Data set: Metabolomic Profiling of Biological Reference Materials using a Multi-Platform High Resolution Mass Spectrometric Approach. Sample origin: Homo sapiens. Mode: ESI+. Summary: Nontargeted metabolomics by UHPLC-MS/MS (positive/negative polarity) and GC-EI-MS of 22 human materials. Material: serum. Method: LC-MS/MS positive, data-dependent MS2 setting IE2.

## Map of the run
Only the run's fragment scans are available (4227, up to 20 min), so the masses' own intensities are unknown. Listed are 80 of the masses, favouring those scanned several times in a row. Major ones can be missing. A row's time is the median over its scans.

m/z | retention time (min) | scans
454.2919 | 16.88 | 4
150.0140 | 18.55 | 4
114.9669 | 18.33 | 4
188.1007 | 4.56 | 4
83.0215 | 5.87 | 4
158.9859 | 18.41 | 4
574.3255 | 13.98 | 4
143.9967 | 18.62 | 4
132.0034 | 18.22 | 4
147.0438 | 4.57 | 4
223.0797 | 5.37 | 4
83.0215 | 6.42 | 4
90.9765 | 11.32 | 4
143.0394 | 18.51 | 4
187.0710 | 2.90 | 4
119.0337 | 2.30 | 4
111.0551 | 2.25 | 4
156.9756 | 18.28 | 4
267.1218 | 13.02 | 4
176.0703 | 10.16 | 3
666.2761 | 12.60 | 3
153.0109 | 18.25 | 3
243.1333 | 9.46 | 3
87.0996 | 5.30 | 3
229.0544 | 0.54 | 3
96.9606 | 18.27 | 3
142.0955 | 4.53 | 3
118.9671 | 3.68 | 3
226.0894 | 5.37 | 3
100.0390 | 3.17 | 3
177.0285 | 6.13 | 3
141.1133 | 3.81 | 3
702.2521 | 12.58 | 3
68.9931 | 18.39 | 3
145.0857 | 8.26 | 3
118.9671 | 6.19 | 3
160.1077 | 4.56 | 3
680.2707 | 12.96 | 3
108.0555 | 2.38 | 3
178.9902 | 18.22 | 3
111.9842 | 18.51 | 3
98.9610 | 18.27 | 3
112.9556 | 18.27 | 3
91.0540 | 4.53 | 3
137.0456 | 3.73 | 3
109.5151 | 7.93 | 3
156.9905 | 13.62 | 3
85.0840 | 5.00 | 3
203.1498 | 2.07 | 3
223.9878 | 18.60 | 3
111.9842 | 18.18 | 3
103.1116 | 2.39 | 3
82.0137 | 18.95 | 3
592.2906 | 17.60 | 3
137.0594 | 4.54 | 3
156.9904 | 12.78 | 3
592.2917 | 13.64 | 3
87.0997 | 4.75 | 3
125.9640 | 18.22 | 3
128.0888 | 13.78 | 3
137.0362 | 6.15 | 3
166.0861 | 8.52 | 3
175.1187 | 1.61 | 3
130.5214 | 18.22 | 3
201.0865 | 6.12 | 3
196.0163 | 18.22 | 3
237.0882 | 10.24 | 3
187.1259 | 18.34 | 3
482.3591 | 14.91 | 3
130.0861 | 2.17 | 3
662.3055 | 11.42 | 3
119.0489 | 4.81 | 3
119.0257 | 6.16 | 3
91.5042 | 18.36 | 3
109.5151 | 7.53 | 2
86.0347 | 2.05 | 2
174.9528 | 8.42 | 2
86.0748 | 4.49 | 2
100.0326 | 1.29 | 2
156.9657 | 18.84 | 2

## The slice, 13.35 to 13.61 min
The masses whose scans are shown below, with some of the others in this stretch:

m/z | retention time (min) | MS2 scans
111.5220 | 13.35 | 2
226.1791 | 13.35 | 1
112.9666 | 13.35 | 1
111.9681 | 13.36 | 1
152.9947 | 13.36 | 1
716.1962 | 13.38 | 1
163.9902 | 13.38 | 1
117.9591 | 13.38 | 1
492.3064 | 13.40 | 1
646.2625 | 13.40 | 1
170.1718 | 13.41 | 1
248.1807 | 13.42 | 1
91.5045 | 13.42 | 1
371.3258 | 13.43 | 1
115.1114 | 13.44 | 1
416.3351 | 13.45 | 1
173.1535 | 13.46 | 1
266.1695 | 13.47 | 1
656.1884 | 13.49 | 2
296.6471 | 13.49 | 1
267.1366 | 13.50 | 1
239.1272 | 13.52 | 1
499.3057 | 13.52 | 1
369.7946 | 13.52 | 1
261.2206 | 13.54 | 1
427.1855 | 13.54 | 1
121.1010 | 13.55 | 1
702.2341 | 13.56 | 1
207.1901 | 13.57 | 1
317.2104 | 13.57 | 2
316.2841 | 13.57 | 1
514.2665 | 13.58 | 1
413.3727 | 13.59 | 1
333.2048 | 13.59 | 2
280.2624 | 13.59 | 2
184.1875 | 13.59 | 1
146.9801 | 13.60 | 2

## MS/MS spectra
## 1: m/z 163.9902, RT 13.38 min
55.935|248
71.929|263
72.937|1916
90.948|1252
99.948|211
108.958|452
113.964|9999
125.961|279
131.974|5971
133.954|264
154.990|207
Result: Likely inorganic or metal-containing ion.

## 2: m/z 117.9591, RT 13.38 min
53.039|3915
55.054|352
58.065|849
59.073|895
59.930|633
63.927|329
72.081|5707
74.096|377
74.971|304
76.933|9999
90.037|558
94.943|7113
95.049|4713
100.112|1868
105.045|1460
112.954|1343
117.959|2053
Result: Likely inorganic or metal-containing ion.

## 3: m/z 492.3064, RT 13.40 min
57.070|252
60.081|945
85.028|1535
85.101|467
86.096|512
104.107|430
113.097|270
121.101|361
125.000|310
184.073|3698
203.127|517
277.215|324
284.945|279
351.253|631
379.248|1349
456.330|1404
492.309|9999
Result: Peaks explained: 184.073 C5H15NO4P+, 85.028 C4H5O2+, 60.081 C3H10N+. Fragments are those of a lysophosphatidylcholine. Mass fits LPC 16:2, C24H46NO7P, as [M+H]+.

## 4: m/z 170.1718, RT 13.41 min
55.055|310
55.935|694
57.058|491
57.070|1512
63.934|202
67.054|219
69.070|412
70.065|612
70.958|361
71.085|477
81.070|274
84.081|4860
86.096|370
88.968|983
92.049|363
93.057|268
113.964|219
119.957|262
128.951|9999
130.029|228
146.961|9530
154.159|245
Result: No confident match or formula.

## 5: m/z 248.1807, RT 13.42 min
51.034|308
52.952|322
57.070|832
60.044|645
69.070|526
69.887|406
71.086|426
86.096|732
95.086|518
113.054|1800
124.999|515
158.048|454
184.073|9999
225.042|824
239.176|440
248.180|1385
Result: Low-mass fragments fit 86.096 C5H12N+, 69.070 C5H9+, 60.044 C2H6NO+, 57.070 C4H9+.

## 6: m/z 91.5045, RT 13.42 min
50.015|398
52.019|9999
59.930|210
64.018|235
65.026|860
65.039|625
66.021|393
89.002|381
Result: Unassigned.

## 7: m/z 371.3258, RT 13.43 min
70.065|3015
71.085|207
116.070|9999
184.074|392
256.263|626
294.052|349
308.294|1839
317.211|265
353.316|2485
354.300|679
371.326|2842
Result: Assigned product ions: 353.316 C21H41N2O2+, 308.294 C20H38NO+, 116.070 C5H10NO2+, 70.065 C4H8N+. Composition C21H43N2O3+; not identified further. Likely class: Carboxylic acids and derivatives.

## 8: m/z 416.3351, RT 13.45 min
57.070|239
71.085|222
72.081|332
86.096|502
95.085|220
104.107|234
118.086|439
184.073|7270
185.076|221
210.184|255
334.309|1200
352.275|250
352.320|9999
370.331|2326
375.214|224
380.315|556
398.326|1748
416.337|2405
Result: Neutral losses: H2O to 398.326, CH2O2 to 370.331, CH2O2 + H2O to 352.320. Low-mass fragments fit 86.096 C5H12N+.

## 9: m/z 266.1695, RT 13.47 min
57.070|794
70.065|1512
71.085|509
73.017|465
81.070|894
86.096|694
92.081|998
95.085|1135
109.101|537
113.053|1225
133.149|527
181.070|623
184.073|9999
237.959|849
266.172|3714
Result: Low-mass fragments fit 95.085 C7H11+, 86.096 C5H12N+, 81.070 C6H9+, 70.065 C4H8N+, 57.070 C4H9+. Often a marker: 70.065 (proline immonium); isomers are possible.

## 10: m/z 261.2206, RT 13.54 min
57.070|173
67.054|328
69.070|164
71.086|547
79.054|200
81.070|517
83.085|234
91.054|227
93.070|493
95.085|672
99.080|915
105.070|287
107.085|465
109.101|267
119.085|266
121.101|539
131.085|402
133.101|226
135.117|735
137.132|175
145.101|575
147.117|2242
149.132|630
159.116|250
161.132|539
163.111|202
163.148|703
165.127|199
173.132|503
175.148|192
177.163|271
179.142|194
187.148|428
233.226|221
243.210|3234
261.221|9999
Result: Fragment formulas: 243.210 C18H27+, 163.148 C12H19+, 147.117 C11H15+, 135.117 C10H15+, 99.080 C6H11O+, 95.085 C7H11+. Composition C18H29O+; not identified further. Likely class: Fatty Acyls.

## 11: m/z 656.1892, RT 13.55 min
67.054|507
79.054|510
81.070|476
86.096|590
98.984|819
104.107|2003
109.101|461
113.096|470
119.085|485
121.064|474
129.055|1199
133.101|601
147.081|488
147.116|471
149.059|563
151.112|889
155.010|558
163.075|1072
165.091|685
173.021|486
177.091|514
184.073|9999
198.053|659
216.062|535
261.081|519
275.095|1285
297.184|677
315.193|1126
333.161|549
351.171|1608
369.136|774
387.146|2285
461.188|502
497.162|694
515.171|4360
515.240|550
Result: Neutral losses: C2H8NO4P to 515.171. Low-mass fragments fit 151.112 C10H15O+, 133.101 C10H13+, 129.055 C6H9O3+, 104.107 C5H14NO+, 86.096 C5H12N+. Often a marker: 104.107 (choline); isomers are possible.

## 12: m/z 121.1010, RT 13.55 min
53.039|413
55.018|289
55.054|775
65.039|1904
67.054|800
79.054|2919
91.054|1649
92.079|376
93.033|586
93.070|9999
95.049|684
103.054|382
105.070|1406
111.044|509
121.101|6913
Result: Assigned ions: 93.070 C7H9+, 91.054 C7H7+, 79.054 C6H7+, 65.039 C5H5+. Composition C9H13+; not identified further.

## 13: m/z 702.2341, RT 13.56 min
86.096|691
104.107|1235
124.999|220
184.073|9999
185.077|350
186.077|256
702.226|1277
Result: Low-mass fragments fit 104.107 C5H14NO+, 86.096 C5H12N+.

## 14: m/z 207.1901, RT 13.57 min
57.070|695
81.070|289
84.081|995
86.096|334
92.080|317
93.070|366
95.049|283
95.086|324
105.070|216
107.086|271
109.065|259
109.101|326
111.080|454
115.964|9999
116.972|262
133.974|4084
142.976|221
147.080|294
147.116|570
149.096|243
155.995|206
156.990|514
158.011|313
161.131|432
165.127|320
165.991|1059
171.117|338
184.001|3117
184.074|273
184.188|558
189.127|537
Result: No confident match or formula.

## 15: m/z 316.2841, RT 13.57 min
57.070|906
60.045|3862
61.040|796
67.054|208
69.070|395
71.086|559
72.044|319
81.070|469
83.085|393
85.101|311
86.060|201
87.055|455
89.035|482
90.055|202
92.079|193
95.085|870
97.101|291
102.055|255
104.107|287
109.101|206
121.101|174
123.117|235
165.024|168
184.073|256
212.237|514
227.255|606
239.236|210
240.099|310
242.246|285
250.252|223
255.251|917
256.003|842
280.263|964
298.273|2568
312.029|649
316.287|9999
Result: Neutral losses: H2O to 298.273, 2 H2O to 280.263. Ranked ion formulas (unconfirmed): C18H38NO3+, score 0.88. The first would be C18H37NO3 as [M+H]+. If C18H38NO3+: assigned ions: 298.273 C18H36NO2+, 60.045 C2H6NO+. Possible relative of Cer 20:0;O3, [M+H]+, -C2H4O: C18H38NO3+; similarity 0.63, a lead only.

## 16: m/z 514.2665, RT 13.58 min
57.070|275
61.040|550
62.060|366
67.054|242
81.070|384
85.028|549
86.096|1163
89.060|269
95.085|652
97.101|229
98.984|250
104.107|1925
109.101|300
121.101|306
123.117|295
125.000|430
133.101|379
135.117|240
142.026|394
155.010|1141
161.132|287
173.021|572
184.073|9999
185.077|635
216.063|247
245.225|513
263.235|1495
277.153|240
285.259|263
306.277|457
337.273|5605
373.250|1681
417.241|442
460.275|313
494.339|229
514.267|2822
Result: Low-mass fragments fit 104.107 C5H14NO+, 95.085 C7H11+, 86.096 C5H12N+, 85.028 C4H5O2+. Often a marker: 104.107 (choline); isomers are possible.

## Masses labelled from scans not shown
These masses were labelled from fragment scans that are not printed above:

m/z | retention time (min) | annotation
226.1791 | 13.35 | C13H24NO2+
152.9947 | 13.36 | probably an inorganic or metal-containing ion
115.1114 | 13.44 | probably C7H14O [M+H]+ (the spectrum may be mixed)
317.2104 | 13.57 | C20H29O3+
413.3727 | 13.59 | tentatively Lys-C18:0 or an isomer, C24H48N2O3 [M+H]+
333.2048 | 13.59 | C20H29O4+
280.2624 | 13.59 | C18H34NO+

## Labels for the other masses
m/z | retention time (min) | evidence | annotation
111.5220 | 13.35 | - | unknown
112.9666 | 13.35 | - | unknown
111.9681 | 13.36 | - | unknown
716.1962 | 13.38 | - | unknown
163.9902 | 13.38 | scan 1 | probably an inorganic or metal-containing ion
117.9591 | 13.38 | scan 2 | probably an inorganic or metal-containing ion
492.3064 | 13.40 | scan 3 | LPC 16:2, C24H46NO7P [M+H]+
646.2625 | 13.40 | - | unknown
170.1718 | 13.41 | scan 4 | unknown
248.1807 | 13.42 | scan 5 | unknown
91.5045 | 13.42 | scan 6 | unknown
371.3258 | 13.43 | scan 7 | C21H43N2O3+
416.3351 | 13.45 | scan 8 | unknown
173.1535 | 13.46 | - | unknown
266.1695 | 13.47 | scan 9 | unknown
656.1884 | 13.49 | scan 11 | unknown
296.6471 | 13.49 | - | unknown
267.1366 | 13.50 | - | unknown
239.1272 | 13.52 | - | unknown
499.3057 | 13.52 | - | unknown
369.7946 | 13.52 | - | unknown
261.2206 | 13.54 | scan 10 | C18H29O+
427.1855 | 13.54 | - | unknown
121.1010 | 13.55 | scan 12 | C9H13+
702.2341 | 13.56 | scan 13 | unknown
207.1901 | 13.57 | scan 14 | unknown
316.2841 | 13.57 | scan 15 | unknown
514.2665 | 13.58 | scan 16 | unknown
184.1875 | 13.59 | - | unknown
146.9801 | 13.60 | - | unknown